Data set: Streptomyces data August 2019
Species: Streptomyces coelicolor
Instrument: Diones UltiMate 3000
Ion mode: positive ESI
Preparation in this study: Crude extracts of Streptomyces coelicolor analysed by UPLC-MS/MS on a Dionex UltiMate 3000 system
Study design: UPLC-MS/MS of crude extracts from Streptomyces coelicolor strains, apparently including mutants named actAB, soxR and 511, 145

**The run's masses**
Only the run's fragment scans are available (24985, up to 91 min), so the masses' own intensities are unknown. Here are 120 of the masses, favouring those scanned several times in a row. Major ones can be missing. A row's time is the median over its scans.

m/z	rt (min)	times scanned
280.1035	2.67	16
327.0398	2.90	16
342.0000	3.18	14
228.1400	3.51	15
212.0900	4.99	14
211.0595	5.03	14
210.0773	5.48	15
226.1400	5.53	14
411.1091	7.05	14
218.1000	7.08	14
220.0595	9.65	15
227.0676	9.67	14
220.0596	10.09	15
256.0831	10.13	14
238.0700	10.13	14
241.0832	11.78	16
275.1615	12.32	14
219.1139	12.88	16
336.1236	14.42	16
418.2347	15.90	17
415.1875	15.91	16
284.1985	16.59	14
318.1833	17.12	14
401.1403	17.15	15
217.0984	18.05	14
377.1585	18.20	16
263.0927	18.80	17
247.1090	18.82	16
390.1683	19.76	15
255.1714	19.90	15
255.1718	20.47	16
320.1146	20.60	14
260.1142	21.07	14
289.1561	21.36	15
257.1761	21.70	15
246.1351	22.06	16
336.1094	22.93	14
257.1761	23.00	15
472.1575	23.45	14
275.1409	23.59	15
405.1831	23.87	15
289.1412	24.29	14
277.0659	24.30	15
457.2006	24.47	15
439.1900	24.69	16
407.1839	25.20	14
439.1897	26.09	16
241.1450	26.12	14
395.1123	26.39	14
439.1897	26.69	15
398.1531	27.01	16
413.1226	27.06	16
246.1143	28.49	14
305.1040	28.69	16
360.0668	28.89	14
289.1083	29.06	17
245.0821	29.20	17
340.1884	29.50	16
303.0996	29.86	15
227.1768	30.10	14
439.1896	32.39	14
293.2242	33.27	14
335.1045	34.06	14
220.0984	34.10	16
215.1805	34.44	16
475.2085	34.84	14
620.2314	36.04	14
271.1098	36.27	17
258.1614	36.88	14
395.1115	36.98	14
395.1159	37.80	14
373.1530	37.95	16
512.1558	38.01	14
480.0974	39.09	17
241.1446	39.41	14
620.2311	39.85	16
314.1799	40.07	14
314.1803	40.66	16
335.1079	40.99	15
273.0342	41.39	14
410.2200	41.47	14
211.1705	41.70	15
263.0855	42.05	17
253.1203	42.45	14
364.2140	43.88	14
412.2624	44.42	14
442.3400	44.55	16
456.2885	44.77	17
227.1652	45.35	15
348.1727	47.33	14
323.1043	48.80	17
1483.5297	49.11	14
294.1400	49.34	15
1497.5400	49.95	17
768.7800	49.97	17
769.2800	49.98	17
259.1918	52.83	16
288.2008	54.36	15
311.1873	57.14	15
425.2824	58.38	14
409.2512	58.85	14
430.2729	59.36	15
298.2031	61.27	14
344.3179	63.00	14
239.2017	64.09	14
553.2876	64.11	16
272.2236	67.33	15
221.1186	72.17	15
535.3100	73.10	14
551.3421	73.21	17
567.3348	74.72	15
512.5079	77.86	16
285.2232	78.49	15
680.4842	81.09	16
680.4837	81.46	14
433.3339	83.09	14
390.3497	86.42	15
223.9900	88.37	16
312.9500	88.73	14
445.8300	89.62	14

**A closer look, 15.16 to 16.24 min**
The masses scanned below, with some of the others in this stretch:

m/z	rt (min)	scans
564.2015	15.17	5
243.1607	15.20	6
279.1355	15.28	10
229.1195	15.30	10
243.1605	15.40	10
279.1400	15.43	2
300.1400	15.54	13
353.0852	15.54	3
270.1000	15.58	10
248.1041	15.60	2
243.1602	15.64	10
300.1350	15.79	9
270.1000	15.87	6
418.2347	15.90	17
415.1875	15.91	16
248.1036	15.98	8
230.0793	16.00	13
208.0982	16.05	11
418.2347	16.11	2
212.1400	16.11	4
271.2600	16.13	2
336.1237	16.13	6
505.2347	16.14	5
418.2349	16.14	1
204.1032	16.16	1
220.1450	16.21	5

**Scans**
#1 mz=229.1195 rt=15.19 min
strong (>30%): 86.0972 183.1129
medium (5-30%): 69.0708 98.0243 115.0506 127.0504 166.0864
Likely formula C10H16N2O4 ([M+H]+, ion C10H17N2O4+).
Possible structures for C10H16N2O4 [M+H]+ (probability):
- CC(C)CC(NC(=O)C=CC(N)=O)C(=O)O (in silico) 16%
- CCC(C)C(NC(=O)C=CC(N)=O)C(=O)O (in silico) 5%
- other 79%
Peak formulas, by exact mass:
- 69.0708: C5H9+
- 86.0972: C5H12N+
- 98.0243: C4H4NO2+
- 115.0506: C4H7N2O2+
- 127.0504: C5H7N2O2+
- 166.0864: C9H12NO2+ (CH5NO2 lost)
- 183.1129: C9H15N2O2+ (CH2O2 lost)

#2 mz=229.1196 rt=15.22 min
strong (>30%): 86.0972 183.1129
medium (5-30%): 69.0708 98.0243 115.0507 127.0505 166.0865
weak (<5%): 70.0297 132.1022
Likely formula C10H16N2O4 ([M+H]+, ion C10H17N2O4+).
Possible structures for C10H16N2O4 [M+H]+ (probability):
- CC(C)CC(NC(=O)C=CC(N)=O)C(=O)O (in silico) 16%
- CCC(C)C(NC(=O)C=CC(N)=O)C(=O)O (in silico) 5%
- other 79%
Peak formulas, by exact mass:
- 69.0708: C5H9+
- 86.0972: C5H12N+
- 98.0243: C4H4NO2+
- 115.0507: C4H7N2O2+
- 127.0505: C5H7N2O2+
- 166.0865: C9H12NO2+ (CH5NO2 lost)
- 183.1129: C9H15N2O2+ (CH2O2 lost)

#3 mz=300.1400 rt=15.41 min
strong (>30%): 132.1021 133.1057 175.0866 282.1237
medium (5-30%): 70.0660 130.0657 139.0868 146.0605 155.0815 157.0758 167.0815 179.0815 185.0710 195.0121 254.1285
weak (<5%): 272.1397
Low-mass fragments fit 130.0657 C9H8N+, 70.0660 C4H8N+. Possible markers: 70.0660 (proline immonium).

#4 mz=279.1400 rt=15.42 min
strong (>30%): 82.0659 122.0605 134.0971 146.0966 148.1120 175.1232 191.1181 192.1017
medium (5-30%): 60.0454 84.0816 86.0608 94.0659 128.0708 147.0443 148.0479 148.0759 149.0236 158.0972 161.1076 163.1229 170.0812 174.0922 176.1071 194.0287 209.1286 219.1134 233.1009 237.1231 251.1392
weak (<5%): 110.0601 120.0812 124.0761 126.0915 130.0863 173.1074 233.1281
Low-mass fragments fit 86.0608 C4H8NO+, 84.0816 C5H10N+, 82.0659 C5H8N+, 60.0454 C2H6NO+. Possible markers: 84.0816 (lysine or pipecolate immonium).

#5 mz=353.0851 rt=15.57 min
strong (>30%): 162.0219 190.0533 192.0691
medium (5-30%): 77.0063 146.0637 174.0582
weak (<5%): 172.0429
Likely formula C12H20N2O6S2 ([M+H]+, ion C12H21N2O6S2+). Likely class: Carboxylic acids and derivatives.
Possible structures for C12H20N2O6S2 [M+H]+ (probability):
- CC(=O)NC(CSSCC(NC(=O)C(C)C)C(=O)O)C(=O)O 21%
- other 79%
Peak formulas, by exact mass:
- 77.0063: C2H5OS+
- 146.0637: C6H12NOS+
- 162.0219: C5H8NO3S+
- 172.0429: C7H10NO2S+
- 174.0582: C7H12NO2S+
- 190.0533: C7H12NO3S+
- 192.0691: C7H14NO3S+

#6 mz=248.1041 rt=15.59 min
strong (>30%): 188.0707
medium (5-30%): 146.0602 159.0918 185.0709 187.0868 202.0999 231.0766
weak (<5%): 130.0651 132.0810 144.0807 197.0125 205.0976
Level 2: C12H13N3O3 | [M+H]+ | NC(=O)NC(Cc1c[nH]c2ccccc12)C(=O)O.
Peak formulas, by exact mass:
- 130.0651: C9H8N+ indolylmethyl (quinolinium)
- 132.0810: C9H10N+ (*Cc1c[nH]c2ccccc12)
- 144.0807: C10H10N+
- 146.0602: C9H8NO+
- 159.0918: C10H11N2+ tryptophan immonium
- 185.0709: C11H9N2O+ (CH5NO2 lost)
- 187.0868: C11H11N2O+ (CH3NO2 lost)
- 188.0707: C11H10NO2+ (*C(Cc1c[nH]c2ccccc12)C(=O)O)
- 205.0976: C11H13N2O2+ (HNCO lost)
- 231.0766: C12H11N2O3+ (NH3 lost)

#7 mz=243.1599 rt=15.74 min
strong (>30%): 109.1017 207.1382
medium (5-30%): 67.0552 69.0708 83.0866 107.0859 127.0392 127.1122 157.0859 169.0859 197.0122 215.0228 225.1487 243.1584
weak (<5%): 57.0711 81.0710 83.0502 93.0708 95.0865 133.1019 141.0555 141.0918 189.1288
Likely formula C13H22O4 ([M+H]+, ion C13H23O4+).
Peak formulas, by exact mass:
- 67.0552: C5H7+
- 69.0708: C5H9+
- 81.0710: C6H9+
- 83.0502: C5H7O+
- 83.0866: C6H11+
- 107.0859: C8H11+
- 109.1017: C8H13+
- 127.0392: C6H7O3+
- 127.1122: C8H15O+
- 141.0555: C7H9O3+
- 157.0859: C8H13O3+ (C5H10O lost)
- 169.0859: C9H13O3+ (C4H10O lost)
- 207.1382: C13H19O2+ (2 H2O lost)
- 225.1487: C13H21O3+ (H2O lost)
- 243.1584: C13H23O4+ (precursor)

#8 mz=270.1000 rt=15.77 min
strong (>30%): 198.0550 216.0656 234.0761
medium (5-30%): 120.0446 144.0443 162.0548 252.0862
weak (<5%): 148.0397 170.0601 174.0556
Likely formula C12H15NO6 ([M+H]+, ion C12H16NO6+).
Possible structures for C12H15NO6 [M+H]+ (probability):
- 2-(2,3,4,5-tetrahydroxypent-1-enylamino)benzoic acid, O=C(O)c1ccccc1NC=C(O)C(O)C(O)CO 48%
- 2-[(2,3,4-trihydroxyoxolan-2-yl)methylamino]benzoic acid, O=C(O)c1ccccc1NCC1(O)OCC(O)C1O 13%
- Nc1c(C(=O)O)cccc1C1OC(CO)C(O)C1O 6%
- O=C(O)c1ccccc1NC1OC(CO)C(O)C1O 4%
- 2-[(3,4,5-trihydroxyoxan-2-yl)amino]benzoic acid, O=C(O)c1ccccc1NC1OCC(O)C(O)C1O 4%
- other 25%
Peak formulas, by exact mass:
- 120.0446: C7H6NO+
- 144.0443: C9H6NO+
- 162.0548: C9H8NO2+
- 198.0550: C12H8NO2+
- 216.0656: C12H10NO3+ (3 H2O lost)
- 234.0761: C12H12NO4+ (2 H2O lost)
- 252.0862: C12H14NO5+ (H2O lost)

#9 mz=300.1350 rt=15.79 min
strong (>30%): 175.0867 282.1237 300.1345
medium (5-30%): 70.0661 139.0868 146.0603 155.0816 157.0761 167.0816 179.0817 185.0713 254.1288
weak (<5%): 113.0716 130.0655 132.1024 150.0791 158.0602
Tentatively O=C1C2CC3(O)c4ccccc4NC3N2C(=O)C2CCCN12 or a related isomer (C16H17N3O3, [M+H]+). Likely class: Indoles and derivatives.
Possible structures for C16H17N3O3 [M+H]+ (probability):
- O=C1C2CC3(O)c4ccccc4NC3N2C(=O)C2CCCN12 44%
- other 56%
Peak formulas, by exact mass:
- 70.0661: C4H8N+
- 130.0655: C9H8N+
- 139.0868: C7H11N2O+
- 146.0603: C9H8NO+
- 155.0816: C7H11N2O2+
- 157.0761: C10H9N2+
- 158.0602: C10H8NO+
- 167.0816: C8H11N2O2+
- 175.0867: C10H11N2O+
- 179.0817: C9H11N2O2+
- 185.0713: C11H9N2O+
- 254.1288: C15H16N3O+ (CH2O2 lost)
- 282.1237: C16H16N3O2+ (H2O lost)
- 300.1345: C16H18N3O3+ (precursor)

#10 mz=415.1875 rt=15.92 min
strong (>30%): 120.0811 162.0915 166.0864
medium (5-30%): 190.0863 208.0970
Composition C22H27N2O6+; not identified further.
Peak formulas, by exact mass:
- 120.0811: C8H10N+
- 162.0915: C10H12NO+
- 166.0864: C9H12NO2+
- 190.0863: C11H12NO2+
- 208.0970: C11H14NO3+

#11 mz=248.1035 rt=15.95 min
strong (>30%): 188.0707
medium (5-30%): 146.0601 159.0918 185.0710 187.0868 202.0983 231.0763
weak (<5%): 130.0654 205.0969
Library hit: NC(=O)NC(Cc1c[nH]c2ccccc12)C(=O)O; C12H13N3O3; [M+H]+. Isomers are not excluded.
Peak formulas, by exact mass:
- 130.0654: C9H8N+ indolylmethyl (quinolinium)
- 146.0601: C9H8NO+
- 159.0918: C10H11N2+ tryptophan immonium
- 185.0710: C11H9N2O+ (CH5NO2 lost)
- 187.0868: C11H11N2O+ (CH3NO2 lost)
- 188.0707: C11H10NO2+ (*C(Cc1c[nH]c2ccccc12)C(=O)O)
- 202.0983: C11H12N3O+ (CH2O2 lost)
- 205.0969: C11H13N2O2+ (HNCO lost)
- 231.0763: C12H11N2O3+ (NH3 lost)

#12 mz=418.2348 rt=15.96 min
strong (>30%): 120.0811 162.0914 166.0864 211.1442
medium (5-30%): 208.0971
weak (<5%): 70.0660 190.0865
Likely formula C22H31N3O5 ([M+H]+, ion C22H32N3O5+).
Peak formulas, by exact mass:
- 70.0660: C4H8N+
- 120.0811: C8H10N+
- 162.0914: C10H12NO+
- 166.0864: C9H12NO2+
- 190.0865: C11H12NO2+
- 208.0971: C11H14NO3+
- 211.1442: C11H19N2O2+

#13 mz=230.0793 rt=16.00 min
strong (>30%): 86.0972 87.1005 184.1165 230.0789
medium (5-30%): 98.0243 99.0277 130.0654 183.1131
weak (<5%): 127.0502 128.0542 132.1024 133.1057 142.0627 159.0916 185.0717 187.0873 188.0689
Ion formula probably C11H13NNaO3+.

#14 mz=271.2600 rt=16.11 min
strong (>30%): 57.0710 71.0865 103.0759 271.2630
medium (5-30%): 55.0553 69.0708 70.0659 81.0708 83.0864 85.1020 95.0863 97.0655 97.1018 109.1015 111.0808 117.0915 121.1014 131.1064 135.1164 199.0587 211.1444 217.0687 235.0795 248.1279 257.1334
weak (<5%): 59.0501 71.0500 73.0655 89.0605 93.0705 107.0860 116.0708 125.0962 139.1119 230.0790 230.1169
Low-mass fragments fit 71.0865 C5H11+, 71.0500 C4H7O+, 70.0659 C4H8N+, 69.0708 C5H9+, 59.0501 C3H7O+, 57.0710 C4H9+, 55.0553 C4H7+.

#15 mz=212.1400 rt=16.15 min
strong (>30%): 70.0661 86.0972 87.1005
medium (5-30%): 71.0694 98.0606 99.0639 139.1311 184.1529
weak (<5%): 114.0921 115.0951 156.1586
Low-mass fragments fit 98.0606 C5H8NO+, 86.0972 C5H12N+, 70.0661 C4H8N+. Possible markers: 86.0972 (leucine or isoleucine immonium), 70.0661 (proline immonium).

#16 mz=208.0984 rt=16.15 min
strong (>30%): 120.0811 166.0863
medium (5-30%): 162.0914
Likely N-acetylphenylalanine, CC(=O)NC(Cc1ccccc1)C(=O)O or a close isomer (C11H13NO3, [M+H]+).
Possible structures for C11H13NO3 [M+H]+ (probability):
- N-acetylphenylalanine, CC(=O)NC(Cc1ccccc1)C(=O)O 46%
- other 54%
Peak formulas, by exact mass:
- 120.0811: C8H10N+ (C3H4O3 lost)
- 162.0914: C10H12NO+ (CH2O2 lost)
- 166.0863: C9H12NO2+ (C2H2O lost)

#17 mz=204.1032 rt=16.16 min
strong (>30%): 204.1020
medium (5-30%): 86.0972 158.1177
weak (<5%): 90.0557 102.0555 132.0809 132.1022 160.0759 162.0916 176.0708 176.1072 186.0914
Ion formula probably C12H14NO2+.

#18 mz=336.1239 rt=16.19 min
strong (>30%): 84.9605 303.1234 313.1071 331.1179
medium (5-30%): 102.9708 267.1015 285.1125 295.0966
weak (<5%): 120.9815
Probably not a sample metabolite as such: calcium adduct ion, CaC14H22N3O4+.

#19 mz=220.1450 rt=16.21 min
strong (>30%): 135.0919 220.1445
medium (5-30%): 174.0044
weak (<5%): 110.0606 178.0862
Ion formula probably C12H18N3O+.
Peak formulas, by exact mass:
- 135.0919: C8H11N2+ (C4H7NO lost)
- 220.1445: C12H18N3O+ (precursor)

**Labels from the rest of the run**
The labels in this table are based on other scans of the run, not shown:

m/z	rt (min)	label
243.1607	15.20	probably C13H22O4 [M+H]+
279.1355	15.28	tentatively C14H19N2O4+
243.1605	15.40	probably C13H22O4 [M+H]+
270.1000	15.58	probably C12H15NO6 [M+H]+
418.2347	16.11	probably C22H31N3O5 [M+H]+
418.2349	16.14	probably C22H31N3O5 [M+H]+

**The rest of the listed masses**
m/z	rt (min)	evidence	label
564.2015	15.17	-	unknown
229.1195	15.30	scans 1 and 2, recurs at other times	probably C10H16N2O4 [M+H]+ (perhaps background, or a peak's tail)
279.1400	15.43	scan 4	unknown
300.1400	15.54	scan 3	unknown
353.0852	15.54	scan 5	probably C12H20N2O6S2 [M+H]+
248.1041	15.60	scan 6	putatively NC(=O)NC(Cc1c[nH]c2ccccc12)C(=O)O, C12H13N3O3 [M+H]+
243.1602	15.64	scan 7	probably C13H22O4 [M+H]+
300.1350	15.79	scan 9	tentatively O=C1C2CC3(O)c4ccccc4NC3N2C(=O)C2CCCN12 or an isomer, C16H17N3O3 [M+H]+
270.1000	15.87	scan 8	probably C12H15NO6 [M+H]+
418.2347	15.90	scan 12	probably C22H31N3O5 [M+H]+
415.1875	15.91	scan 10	C22H27N2O6+
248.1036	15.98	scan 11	putatively NC(=O)NC(Cc1c[nH]c2ccccc12)C(=O)O, C12H13N3O3 [M+H]+
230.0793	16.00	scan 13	tentatively C11H13NNaO3+
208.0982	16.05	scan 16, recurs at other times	likely N-acetylphenylalanine or an isomer, C11H13NO3 [M+H]+ (perhaps background, or a peak's tail)
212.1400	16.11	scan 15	unknown
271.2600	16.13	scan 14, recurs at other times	unknown (perhaps background, or a peak's tail)
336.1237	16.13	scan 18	probably a calcium adduct ion
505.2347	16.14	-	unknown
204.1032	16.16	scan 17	tentatively C12H14NO2+
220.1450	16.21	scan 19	tentatively C12H18N3O+